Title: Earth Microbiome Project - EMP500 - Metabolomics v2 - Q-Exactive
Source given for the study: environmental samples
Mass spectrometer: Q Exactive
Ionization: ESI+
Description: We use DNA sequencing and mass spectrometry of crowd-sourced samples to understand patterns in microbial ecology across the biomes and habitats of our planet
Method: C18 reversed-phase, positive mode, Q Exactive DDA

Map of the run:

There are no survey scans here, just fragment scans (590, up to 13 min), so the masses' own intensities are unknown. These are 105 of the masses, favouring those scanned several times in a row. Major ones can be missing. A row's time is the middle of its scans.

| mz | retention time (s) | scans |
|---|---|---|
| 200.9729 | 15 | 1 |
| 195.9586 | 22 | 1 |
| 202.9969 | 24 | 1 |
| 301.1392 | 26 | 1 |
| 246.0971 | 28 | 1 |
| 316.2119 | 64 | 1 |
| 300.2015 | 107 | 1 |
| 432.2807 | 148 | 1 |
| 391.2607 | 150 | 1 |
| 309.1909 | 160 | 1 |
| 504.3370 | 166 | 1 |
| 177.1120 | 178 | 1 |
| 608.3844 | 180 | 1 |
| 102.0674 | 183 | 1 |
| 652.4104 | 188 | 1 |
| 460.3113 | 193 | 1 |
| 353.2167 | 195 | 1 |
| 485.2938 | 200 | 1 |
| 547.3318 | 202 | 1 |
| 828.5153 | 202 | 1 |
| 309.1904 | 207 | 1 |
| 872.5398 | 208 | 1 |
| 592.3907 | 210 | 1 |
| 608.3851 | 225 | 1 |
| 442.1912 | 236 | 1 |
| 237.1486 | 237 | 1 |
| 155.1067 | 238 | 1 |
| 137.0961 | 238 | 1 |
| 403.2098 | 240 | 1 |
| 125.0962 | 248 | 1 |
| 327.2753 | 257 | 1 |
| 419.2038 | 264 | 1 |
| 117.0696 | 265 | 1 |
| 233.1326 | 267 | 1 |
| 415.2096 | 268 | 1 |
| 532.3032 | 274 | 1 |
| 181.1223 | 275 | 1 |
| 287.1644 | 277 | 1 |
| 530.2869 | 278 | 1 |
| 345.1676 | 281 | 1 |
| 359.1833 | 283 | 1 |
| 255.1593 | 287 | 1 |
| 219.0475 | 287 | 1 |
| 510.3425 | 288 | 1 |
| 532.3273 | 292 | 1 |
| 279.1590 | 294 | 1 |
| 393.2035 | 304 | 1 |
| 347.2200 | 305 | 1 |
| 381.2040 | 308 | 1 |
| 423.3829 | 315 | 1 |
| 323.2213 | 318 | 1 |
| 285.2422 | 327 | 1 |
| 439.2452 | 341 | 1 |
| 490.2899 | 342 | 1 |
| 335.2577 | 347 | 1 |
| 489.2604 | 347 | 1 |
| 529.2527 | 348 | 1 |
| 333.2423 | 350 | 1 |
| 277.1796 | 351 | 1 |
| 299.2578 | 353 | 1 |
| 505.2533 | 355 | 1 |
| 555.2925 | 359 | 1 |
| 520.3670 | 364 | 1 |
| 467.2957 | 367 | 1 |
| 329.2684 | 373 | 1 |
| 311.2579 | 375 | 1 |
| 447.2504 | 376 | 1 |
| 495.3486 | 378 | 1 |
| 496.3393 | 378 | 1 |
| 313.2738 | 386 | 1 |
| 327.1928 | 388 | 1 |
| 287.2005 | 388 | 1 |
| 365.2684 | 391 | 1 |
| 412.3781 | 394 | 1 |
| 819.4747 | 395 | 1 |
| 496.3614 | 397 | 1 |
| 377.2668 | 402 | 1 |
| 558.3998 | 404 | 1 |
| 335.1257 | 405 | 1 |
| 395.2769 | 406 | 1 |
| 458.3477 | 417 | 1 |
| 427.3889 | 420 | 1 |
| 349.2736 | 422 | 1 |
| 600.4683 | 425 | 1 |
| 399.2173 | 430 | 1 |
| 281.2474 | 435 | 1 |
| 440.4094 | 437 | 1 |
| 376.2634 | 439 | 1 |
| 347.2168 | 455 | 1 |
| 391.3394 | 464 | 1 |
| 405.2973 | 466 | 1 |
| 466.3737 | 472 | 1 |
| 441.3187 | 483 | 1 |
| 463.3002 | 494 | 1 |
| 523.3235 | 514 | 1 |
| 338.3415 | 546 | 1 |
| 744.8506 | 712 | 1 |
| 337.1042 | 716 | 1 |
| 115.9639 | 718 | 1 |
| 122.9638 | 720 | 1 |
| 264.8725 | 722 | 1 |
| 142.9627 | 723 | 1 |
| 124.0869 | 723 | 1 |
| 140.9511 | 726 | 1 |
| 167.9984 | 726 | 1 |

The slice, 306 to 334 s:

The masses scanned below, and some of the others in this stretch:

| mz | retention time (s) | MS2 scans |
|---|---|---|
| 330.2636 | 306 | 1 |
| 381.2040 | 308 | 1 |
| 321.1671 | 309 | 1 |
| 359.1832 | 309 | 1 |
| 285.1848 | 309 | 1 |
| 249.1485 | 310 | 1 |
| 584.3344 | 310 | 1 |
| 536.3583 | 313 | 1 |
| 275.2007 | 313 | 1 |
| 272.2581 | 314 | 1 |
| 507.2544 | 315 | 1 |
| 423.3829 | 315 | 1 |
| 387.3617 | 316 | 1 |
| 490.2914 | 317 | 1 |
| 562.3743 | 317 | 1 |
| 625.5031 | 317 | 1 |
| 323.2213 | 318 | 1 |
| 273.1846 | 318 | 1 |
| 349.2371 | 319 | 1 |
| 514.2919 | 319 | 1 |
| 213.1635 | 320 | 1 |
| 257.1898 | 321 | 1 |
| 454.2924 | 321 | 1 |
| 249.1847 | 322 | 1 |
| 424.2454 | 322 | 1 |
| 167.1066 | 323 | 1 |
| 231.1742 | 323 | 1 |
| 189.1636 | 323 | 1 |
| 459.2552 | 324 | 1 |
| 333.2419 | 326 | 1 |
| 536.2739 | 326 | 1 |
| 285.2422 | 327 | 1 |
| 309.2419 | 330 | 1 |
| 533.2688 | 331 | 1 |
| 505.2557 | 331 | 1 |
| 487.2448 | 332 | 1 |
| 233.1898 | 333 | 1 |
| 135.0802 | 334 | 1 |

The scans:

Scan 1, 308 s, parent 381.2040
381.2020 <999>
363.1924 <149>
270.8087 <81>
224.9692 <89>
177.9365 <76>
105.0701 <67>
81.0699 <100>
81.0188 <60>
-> Tentatively Cannabidiolic acid, C=C(C)C1CCC(C)=CC1c1c(O)cc(CCCCC)c(C(=O)O)c1O (C22H30O4, [M+Na]+). Estimated probability 0.55.
Peak formulas, by exact mass: 81.0699 C6H9+; 105.0701 C8H9+; 363.1924 C22H28NaO3+ loss of H2O; 381.2020 precursor
Candidates for C22H30O4 [M+Na]+, with the chance of each: Cannabidiolic acid, C=C(C)C1CCC(C)=CC1c1c(O)cc(CCCCC)c(C(=O)O)c1O (55%); something else (45%)

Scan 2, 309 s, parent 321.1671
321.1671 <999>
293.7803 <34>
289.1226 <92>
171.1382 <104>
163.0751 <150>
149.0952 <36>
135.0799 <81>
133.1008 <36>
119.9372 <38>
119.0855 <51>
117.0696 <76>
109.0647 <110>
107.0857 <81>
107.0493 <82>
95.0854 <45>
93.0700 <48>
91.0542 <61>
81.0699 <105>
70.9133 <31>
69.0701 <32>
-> Likely formula C16H26O5 ([M+Na]+, ion C16H26NaO5+). A better scan would help confirm this. Estimated probability 0.83.
Peak formulas, by exact mass: 69.0701 C5H9+; 81.0699 C6H9+; 91.0542 C7H7+; 93.0700 C7H9+; 95.0854 C7H11+; 107.0493 C7H7O+; 107.0857 C8H11+; 109.0647 C7H9O+; 117.0696 C9H9+; 119.0855 C9H11+; 133.1008 C10H13+ loss of C6H13NaO5; 135.0799 C9H11O+ loss of C7H15NaO4; 149.0952 C10H13O+ loss of C6H13NaO4; 163.0751 C10H11O2+; 171.1382 C10H19O2+ loss of C6H7NaO3; 321.1671 precursor
Candidates for C16H26O5 [M+Na]+, with the chance of each: CC1CCC2C(C)C(O)OC3OC4(C)CCC1C32COO4 (8%); Artemether, COC1OC2OC3(C)CCC4C(C)CCC(C1C)C24OO3 (5%); something else (87%)

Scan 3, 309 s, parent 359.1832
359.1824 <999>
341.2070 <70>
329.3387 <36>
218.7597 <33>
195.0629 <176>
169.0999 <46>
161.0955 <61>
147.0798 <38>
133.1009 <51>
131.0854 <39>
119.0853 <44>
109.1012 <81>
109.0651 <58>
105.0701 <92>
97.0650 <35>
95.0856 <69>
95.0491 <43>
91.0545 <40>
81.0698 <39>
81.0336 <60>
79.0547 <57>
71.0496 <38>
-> Ion formula probably C19H28NaO5+. Another ion of the same compound would help confirm this. Estimated probability 0.59.
Peak formulas, by exact mass: 71.0496 C4H7O+; 79.0547 C6H7+; 81.0336 C5H5O+; 81.0698 C6H9+; 91.0545 C7H7+; 95.0491 C6H7O+; 95.0856 C7H11+; 97.0650 C6H9O+; 105.0701 C8H9+; 109.0651 C7H9O+; 109.1012 C8H13+; 119.0853 C9H11+; 131.0854 C10H11+; 133.1009 C10H13+; 147.0798 C10H11O+; 161.0955 C11H13O+ loss of C8H15NaO4; 195.0629 C8H12NaO4+ loss of C11H16O; 359.1824 precursor

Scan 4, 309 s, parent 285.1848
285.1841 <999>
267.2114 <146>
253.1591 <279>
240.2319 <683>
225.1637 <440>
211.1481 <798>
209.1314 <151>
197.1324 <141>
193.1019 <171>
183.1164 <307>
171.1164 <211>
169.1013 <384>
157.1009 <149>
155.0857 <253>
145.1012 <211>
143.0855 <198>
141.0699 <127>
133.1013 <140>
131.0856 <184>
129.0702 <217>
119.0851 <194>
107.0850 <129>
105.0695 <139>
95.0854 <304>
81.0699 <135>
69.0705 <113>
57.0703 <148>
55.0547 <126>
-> Ion formula C19H25O2+; adduct and structure open. Estimated probability 1.00.
Peak formulas, by exact mass: 55.0547 C4H7+; 57.0703 C4H9+; 69.0705 C5H9+; 81.0699 C6H9+; 95.0854 C7H11+ loss of C12H14O2; 105.0695 C8H9+ loss of C11H16O2; 107.0850 C8H11+ loss of C11H14O2; 119.0851 C9H11+ loss of C10H14O2; 129.0702 C10H9+ loss of C9H16O2; 131.0856 C10H11+ loss of C9H14O2; 133.1013 C10H13+ loss of C9H12O2; 141.0699 C11H9+ loss of C8H16O2; 143.0855 C11H11+ loss of C8H14O2; 145.1012 C11H13+ loss of C8H12O2; 155.0857 C12H11+ loss of C7H14O2; 157.1009 C12H13+ loss of C7H12O2; 169.1013 C13H13+ loss of C6H12O2; 171.1164 C13H15+ loss of C6H10O2; 183.1164 C14H15+ loss of C5H10O2; 197.1324 C15H17+ loss of C4H8O2; 209.1314 C16H17+ loss of C3H8O2; 211.1481 C16H19+ loss of C3H6O2; 225.1637 C17H21+ loss of C2H4O2; 253.1591 C18H21O+ loss of CH4O; 285.1841 precursor

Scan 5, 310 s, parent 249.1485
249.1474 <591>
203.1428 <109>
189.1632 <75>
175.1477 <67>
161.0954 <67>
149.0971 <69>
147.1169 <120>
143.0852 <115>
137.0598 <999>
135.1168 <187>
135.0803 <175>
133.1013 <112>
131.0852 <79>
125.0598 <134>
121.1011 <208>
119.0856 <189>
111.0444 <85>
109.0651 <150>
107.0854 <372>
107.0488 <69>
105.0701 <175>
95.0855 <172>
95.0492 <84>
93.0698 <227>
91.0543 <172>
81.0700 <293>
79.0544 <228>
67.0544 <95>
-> Likely formula C15H20O3 ([M+H]+, ion C15H21O3+). Estimated probability 0.81.
Peak formulas, by exact mass: 67.0544 C5H7+ loss of C10H14O3; 79.0544 C6H7+ loss of C9H14O3; 81.0700 C6H9+ loss of C9H12O3; 91.0543 C7H7+ loss of C8H14O3; 93.0698 C7H9+ loss of C8H12O3; 95.0492 C6H7O+ loss of C9H14O2; 95.0855 C7H11+ loss of C8H10O3; 105.0701 C8H9+ loss of C7H12O3; 107.0488 C7H7O+ loss of C8H14O2; 107.0854 C8H11+ loss of C7H10O3; 109.0651 C7H9O+ loss of C8H12O2; 111.0444 C6H7O2+ loss of C9H14O; 119.0856 C9H11+ loss of C6H10O3; 121.1011 C9H13+ loss of C6H8O3; 125.0598 C7H9O2+ loss of C8H12O; 131.0852 C10H11+ loss of C5H10O3; 133.1013 C10H13+ loss of C5H8O3; 135.0803 C9H11O+ loss of C6H10O2; 135.1168 C10H15+ loss of C5H6O3; 137.0598 C8H9O2+ loss of C7H12O; 143.0852 C11H11+ loss of C4H10O3; 147.1169 C11H15+ loss of C4H6O3; 161.0954 C11H13O+ loss of C4H8O2; 175.1477 C13H19+ loss of C2H2O3; 203.1428 C14H19O+ loss of CH2O2; 249.1474 precursor

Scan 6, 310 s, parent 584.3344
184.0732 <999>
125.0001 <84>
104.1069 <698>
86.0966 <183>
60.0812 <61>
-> A weak lead: LPC 22:6;O, C30H50NO8P, [M+H]+. Estimated probability 0.58.
Peak formulas, by exact mass: 60.0812 C3H10N+; 86.0966 C5H12N+; 104.1069 C5H14NO+; 125.0001 C2H6O4P+; 184.0732 C5H15NO4P+

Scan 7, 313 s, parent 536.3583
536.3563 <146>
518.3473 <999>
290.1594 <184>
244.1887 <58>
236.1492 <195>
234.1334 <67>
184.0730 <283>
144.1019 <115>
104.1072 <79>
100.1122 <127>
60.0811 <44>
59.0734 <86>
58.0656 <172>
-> Likely formula C30H49NO7 ([M+H]+, ion C30H50NO7+). Estimated probability 0.83.
Peak formulas, by exact mass: 58.0656 C3H8N+; 60.0811 C3H10N+; 100.1122 C6H14N+; 104.1072 C5H14NO+; 144.1019 C7H14NO2+; 234.1334 C10H20NO5+; 236.1492 C10H22NO5+; 290.1594 C13H24NO6+; 518.3473 C30H48NO6+ loss of H2O; 536.3563 precursor

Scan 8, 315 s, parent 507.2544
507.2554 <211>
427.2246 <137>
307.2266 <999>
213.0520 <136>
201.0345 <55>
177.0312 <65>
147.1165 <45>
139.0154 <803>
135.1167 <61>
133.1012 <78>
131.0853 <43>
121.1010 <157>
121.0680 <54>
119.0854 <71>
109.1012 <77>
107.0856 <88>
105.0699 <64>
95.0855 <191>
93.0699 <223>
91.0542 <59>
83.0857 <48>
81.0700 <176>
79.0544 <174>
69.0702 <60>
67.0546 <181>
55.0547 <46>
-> Fragments with one fitting formula: 135.1167 C10H15+, 133.1012 C10H13+, 121.1010 C9H13+, 119.0854 C9H11+, 109.1012 C8H13+, 107.0856 C8H11+, 105.0699 C8H9+, 95.0855 C7H11+, 93.0699 C7H9+, 91.0542 C7H7+, 81.0700 C6H9+, 79.0544 C6H7+, 69.0702 C5H9+, 67.0546 C5H7+. No formula scored well. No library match.

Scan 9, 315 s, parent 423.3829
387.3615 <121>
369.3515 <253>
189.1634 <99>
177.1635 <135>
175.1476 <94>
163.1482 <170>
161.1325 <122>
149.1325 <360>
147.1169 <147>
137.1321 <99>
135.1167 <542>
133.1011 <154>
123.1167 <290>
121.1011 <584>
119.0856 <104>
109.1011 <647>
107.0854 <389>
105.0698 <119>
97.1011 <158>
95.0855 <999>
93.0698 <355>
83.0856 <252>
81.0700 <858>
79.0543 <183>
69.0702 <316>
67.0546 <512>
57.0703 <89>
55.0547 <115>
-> Ion formula C27H51O3+; adduct and structure open. Estimated probability 0.99.
Peak formulas, by exact mass: 55.0547 C4H7+; 57.0703 C4H9+; 67.0546 C5H7+; 69.0702 C5H9+; 79.0543 C6H7+; 81.0700 C6H9+; 83.0856 C6H11+; 93.0698 C7H9+; 95.0855 C7H11+; 97.1011 C7H13+; 105.0698 C8H9+; 107.0854 C8H11+; 109.1011 C8H13+; 119.0856 C9H11+; 121.1011 C9H13+; 123.1167 C9H15+; 133.1011 C10H13+; 135.1167 C10H15+; 137.1321 C10H17+; 147.1169 C11H15+; 149.1325 C11H17+; 161.1325 C12H17+; 163.1482 C12H19+; 175.1476 C13H19+; 177.1635 C13H21+; 189.1634 C14H21+; 369.3515 C27H45+ loss of 3 H2O; 387.3615 C27H47O+ loss of 2 H2O

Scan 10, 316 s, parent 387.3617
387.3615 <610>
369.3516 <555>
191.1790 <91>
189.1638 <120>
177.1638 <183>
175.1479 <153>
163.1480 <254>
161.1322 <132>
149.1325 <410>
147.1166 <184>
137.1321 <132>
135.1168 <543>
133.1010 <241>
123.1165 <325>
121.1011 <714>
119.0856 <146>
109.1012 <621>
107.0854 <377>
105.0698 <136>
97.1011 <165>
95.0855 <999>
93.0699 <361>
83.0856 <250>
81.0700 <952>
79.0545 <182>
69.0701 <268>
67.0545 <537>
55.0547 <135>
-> Ion formula C27H47O+; adduct and structure open. Estimated probability 1.00. Class: Steroids and steroid derivatives.
Peak formulas, by exact mass: 55.0547 C4H7+; 67.0545 C5H7+; 69.0701 C5H9+; 79.0545 C6H7+; 81.0700 C6H9+; 83.0856 C6H11+; 93.0699 C7H9+; 95.0855 C7H11+; 97.1011 C7H13+; 105.0698 C8H9+; 107.0854 C8H11+; 109.1012 C8H13+; 119.0856 C9H11+; 121.1011 C9H13+; 123.1165 C9H15+; 133.1010 C10H13+; 135.1168 C10H15+; 137.1321 C10H17+; 147.1166 C11H15+; 149.1325 C11H17+; 161.1322 C12H17+; 163.1480 C12H19+; 175.1479 C13H19+; 177.1638 C13H21+; 189.1638 C14H21+ loss of C13H26O; 191.1790 C14H23+ loss of C13H24O; 369.3516 C27H45+ loss of H2O; 387.3615 precursor
Candidates for C27H46O [M+H]+, with the chance of each: CC(CO)CC=CC(C)C1CCC2C3CCC4CCCCC4(C)C3CCC12C (11%); Cholestan-3-One, CC(C)CCCC(C)C1CCC2C3CCC4CC(=O)CCC4(C)C3CCC12C (8%); CCCC(=O)CCC(C)C1CCC2C3CCC4CCCCC4(C)C3CCC12C (4%); something else (77%)

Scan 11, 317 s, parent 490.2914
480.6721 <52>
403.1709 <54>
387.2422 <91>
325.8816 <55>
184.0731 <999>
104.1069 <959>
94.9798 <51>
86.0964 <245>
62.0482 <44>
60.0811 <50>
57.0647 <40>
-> LPC 16:3, C24H44NO7P, [M+H]+; lysophosphatidylcholine by its class-specific fragments.
Peak formulas, by exact mass: 60.0811 C3H10N+; 86.0964 C5H12N+; 104.1069 C5H14NO+; 184.0731 C5H15NO4P+

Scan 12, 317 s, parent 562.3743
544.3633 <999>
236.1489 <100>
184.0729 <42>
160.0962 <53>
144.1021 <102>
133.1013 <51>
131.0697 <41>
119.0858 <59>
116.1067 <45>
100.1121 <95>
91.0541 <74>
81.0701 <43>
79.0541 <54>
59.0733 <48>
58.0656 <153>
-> Ion formula probably C32H52NO7+.
Peak formulas, by exact mass: 58.0656 C3H8N+; 79.0541 C6H7+; 81.0701 C6H9+; 91.0541 C7H7+; 100.1121 C6H14N+; 116.1067 C6H14NO+; 119.0858 C9H11+; 131.0697 C6H11O3+; 133.1013 C10H13+; 144.1021 C7H14NO2+; 160.0962 C7H14NO3+; 236.1489 C10H22NO5+; 544.3633 C32H50NO6+ loss of H2O

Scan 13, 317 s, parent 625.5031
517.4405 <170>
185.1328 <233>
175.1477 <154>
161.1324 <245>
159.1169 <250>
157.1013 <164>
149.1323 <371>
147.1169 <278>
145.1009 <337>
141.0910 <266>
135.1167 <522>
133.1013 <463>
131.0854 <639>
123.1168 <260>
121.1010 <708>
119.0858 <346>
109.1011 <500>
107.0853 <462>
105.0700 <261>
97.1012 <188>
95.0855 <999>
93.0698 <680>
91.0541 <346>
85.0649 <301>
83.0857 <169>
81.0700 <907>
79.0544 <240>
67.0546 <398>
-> Ion formula probably C37H69O7+. Estimated probability 0.66.
Peak formulas, by exact mass: 67.0546 C5H7+; 79.0544 C6H7+; 81.0700 C6H9+; 83.0857 C6H11+; 85.0649 C5H9O+; 91.0541 C7H7+; 93.0698 C7H9+; 95.0855 C7H11+; 97.1012 C7H13+; 105.0700 C8H9+; 107.0853 C8H11+; 109.1011 C8H13+; 119.0858 C9H11+; 121.1010 C9H13+; 123.1168 C9H15+; 131.0854 C10H11+; 133.1013 C10H13+; 135.1167 C10H15+; 141.0910 C8H13O2+; 145.1009 C11H13+; 147.1169 C11H15+; 149.1323 C11H17+; 157.1013 C12H13+; 159.1169 C12H15+; 161.1324 C12H17+; 175.1477 C13H19+; 185.1328 C14H17+

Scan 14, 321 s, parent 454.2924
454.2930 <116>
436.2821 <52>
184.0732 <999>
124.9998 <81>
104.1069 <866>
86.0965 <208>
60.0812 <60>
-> Fragments are those of a lysophosphatidylcholine. Mass fits LPC 13:0, C21H44NO7P, as [M+H]+. The spectrum gives chain length, not branching or attachment site.
Peak formulas, by exact mass: 60.0812 C3H10N+; 86.0965 C5H12N+; 104.1069 C5H14NO+; 124.9998 C2H6O4P+; 184.0732 C5H15NO4P+; 436.2821 C21H43NO6P+ loss of H2O; 454.2930 precursor

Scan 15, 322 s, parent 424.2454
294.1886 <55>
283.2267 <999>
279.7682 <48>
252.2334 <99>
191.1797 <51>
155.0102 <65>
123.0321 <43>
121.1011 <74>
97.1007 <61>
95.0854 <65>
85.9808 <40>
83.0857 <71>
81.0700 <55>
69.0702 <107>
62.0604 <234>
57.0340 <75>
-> [M+H]+ of LPE 14:1, C19H38NO7P (rule-based lipid annotation).
Peak formulas, by exact mass: 57.0340 C3H5O+; 62.0604 C2H8NO+; 69.0702 C5H9+; 81.0700 C6H9+; 83.0857 C6H11+; 95.0854 C7H11+; 97.1007 C7H13+; 121.1011 C9H13+; 155.0102 C3H8O5P+; 191.1797 C14H23+; 283.2267 C17H31O3+ loss of C2H8NO4P

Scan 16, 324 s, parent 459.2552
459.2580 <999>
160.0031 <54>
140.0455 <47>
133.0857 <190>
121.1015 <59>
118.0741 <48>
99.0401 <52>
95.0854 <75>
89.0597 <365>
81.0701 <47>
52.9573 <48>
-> Fragments with one fitting formula: 140.0455 C5H6N3O2+, 133.0857 C6H13O3+, 121.1015 C9H13+, 95.0854 C7H11+, 89.0597 C4H9O2+, 81.0701 C6H9+. Possible markers: 133.0857 (polyethylene glycol unit), 89.0597 (polyethylene glycol unit). No formula scored well. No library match.

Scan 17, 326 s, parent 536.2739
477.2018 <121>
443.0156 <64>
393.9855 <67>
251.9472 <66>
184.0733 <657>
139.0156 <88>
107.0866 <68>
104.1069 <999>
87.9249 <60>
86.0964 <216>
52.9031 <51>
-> A weak lead: LPC 18:5, C26H44NO7P, [M+Na]+. Estimated probability 0.51.
Peak formulas, by exact mass: 86.0964 C5H12N+; 104.1069 C5H14NO+; 477.2018 C23H35NaO7P+ loss of C3H9N

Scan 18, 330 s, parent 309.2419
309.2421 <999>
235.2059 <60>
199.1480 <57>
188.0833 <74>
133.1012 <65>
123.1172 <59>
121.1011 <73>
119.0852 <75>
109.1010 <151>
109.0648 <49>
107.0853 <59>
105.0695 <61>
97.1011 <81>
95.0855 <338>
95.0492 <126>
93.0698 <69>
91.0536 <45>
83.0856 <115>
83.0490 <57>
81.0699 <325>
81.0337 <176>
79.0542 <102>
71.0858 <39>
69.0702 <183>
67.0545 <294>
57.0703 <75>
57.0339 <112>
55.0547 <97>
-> A weak lead: MG 16:2, C19H34O4, [M+H-H2O]+. Estimated probability 0.56.
Peak formulas, by exact mass: 55.0547 C4H7+; 57.0339 C3H5O+; 57.0703 C4H9+; 67.0545 C5H7+; 69.0702 C5H9+; 71.0858 C5H11+; 79.0542 C6H7+; 81.0337 C5H5O+; 81.0699 C6H9+; 83.0490 C5H7O+; 83.0856 C6H11+; 91.0536 C7H7+; 93.0698 C7H9+; 95.0492 C6H7O+; 95.0855 C7H11+; 97.1011 C7H13+; 105.0695 C8H9+; 107.0853 C8H11+; 109.0648 C7H9O+; 109.1010 C8H13+; 119.0852 C9H11+ loss of C10H22O3; 121.1011 C9H13+ loss of C10H20O3; 123.1172 C9H15+ loss of C10H18O3; 133.1012 C10H13+ loss of C9H20O3; 235.2059 C16H27O+ loss of C3H6O2; 309.2421 precursor

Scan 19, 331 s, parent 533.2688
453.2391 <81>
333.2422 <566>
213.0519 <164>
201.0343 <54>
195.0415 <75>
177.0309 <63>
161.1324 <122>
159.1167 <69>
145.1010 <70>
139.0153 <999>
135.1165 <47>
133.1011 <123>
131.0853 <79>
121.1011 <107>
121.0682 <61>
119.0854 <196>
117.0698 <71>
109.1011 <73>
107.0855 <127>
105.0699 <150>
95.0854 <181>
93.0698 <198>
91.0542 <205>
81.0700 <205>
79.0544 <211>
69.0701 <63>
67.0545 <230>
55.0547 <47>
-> Fragments with one fitting formula: 161.1324 C12H17+, 159.1167 C12H15+, 145.1010 C11H13+, 133.1011 C10H13+, 131.0853 C10H11+, 121.1011 C9H13+, 119.0854 C9H11+, 117.0698 C9H9+, 109.1011 C8H13+, 107.0855 C8H11+, 105.0699 C8H9+, 95.0854 C7H11+, 93.0698 C7H9+, 91.0542 C7H7+, 81.0700 C6H9+, 79.0544 C6H7+, 69.0701 C5H9+, 67.0545 C5H7+. Possible markers: 91.0542 (benzyl or tropylium). No formula scored well. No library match.

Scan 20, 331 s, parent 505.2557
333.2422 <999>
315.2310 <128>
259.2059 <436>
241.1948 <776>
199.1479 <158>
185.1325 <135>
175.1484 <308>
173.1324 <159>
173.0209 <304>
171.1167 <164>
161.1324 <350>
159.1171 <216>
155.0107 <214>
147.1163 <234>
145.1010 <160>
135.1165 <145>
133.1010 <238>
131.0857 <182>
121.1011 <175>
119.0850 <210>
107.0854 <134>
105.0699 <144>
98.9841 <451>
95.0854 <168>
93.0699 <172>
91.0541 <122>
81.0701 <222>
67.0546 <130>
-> Likely the lipid LPG 18:4 (C24H41O9P, [M+H]+). Estimated probability 0.82.
Peak formulas, by exact mass: 67.0546 C5H7+; 81.0701 C6H9+; 91.0541 C7H7+; 93.0699 C7H9+; 95.0854 C7H11+; 98.9841 H4O4P+; 105.0699 C8H9+; 107.0854 C8H11+; 119.0850 C9H11+; 121.1011 C9H13+; 131.0857 C10H11+; 133.1010 C10H13+; 135.1165 C10H15+; 145.1010 C11H13+; 147.1163 C11H15+; 155.0107 C3H8O5P+; 159.1171 C12H15+; 161.1324 C12H17+; 171.1167 C13H15+; 173.0209 C3H10O6P+; 173.1324 C13H17+; 175.1484 C13H19+; 185.1325 C14H17+; 199.1479 C15H19+; 241.1948 C18H25+; 259.2059 C18H27O+; 315.2310 C21H31O2+; 333.2422 C21H33O3+ loss of C3H9O6P

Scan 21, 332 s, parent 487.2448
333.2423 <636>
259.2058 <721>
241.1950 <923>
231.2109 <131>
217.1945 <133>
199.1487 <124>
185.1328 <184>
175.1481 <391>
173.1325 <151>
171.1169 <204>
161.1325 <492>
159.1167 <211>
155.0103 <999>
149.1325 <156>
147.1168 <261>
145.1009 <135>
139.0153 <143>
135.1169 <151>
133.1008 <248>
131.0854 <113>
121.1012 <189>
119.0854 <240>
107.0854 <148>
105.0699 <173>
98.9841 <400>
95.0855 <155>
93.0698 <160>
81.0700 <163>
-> Appears at about the same time as scan 20, and the two masses fit one molecule, C24H41O9P, as [M+H]+ there and [M+H-H2O]+ here. A weak lead: LPG 18:4, C24H41O9P, [M+H-H2O]+. Estimated probability 0.67.
Peak formulas, by exact mass: 81.0700 C6H9+; 93.0698 C7H9+; 95.0855 C7H11+; 98.9841 H4O4P+; 105.0699 C8H9+; 107.0854 C8H11+; 119.0854 C9H11+; 121.1012 C9H13+; 131.0854 C10H11+; 133.1008 C10H13+; 135.1169 C10H15+; 139.0153 C3H8O4P+; 145.1009 C11H13+; 147.1168 C11H15+; 149.1325 C11H17+; 155.0103 C3H8O5P+; 159.1167 C12H15+; 161.1325 C12H17+; 171.1169 C13H15+; 173.1325 C13H17+; 175.1481 C13H19+; 185.1328 C14H17+; 199.1487 C15H19+; 217.1945 C16H25+; 231.2109 C17H27+; 241.1950 C18H25+; 259.2058 C18H27O+; 333.2423 C21H33O3+ loss of C3H7O5P

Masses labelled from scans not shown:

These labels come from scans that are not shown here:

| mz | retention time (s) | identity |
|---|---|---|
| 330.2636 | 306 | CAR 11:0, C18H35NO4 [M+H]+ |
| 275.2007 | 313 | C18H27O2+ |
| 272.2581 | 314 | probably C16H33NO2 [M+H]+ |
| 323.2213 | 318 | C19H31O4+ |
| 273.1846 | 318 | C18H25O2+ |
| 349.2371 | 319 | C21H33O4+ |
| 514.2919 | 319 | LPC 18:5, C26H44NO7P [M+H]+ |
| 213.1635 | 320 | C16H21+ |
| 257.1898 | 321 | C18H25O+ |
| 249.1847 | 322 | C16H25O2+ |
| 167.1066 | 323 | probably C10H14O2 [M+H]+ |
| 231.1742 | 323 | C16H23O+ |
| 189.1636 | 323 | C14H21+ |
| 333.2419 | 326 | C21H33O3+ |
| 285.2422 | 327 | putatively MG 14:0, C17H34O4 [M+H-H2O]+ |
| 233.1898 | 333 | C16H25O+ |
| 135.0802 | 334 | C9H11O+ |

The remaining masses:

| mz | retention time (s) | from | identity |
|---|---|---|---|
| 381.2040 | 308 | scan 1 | tentatively Cannabidiolic acid, C22H30O4 [M+Na]+ |
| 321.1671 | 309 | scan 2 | probably C16H26O5 [M+Na]+ |
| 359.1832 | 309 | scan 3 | tentatively C19H28NaO5+ |
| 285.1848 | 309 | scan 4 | C19H25O2+ |
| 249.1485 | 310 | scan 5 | probably C15H20O3 [M+H]+ |
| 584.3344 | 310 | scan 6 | tentatively LPC 22:6;O, C30H50NO8P [M+H]+ |
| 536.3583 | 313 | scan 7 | probably C30H49NO7 [M+H]+ |
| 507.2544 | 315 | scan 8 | unassigned |
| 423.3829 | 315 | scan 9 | C27H51O3+ |
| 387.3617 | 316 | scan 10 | C27H47O+ |
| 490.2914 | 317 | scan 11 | LPC 16:3, C24H44NO7P [M+H]+ |
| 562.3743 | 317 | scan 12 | tentatively C32H52NO7+ |
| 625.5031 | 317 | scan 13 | tentatively C37H69O7+ |
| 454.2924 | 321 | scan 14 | LPC 13:0, C21H44NO7P [M+H]+ |
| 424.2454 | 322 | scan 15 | LPE 14:1, C19H38NO7P [M+H]+ |
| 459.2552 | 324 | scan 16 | unassigned |
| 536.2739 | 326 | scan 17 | tentatively LPC 18:5, C26H44NO7P [M+Na]+ |
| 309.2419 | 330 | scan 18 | tentatively MG 16:2, C19H34O4 [M+H-H2O]+ |
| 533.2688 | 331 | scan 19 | unassigned |
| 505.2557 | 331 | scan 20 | likely LPG 18:4, C24H41O9P [M+H]+ |
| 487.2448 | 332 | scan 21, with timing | probably [M+H-H2O]+ of the molecule that gives 505.2557 (likely LPG 18:4) |

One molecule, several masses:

- At 331 s, 2 masses probably come from one molecule, likely LPG 18:4 (C24H41O9P): 505.2557 [M+H]+ and 487.2448 [M+H-H2O]+.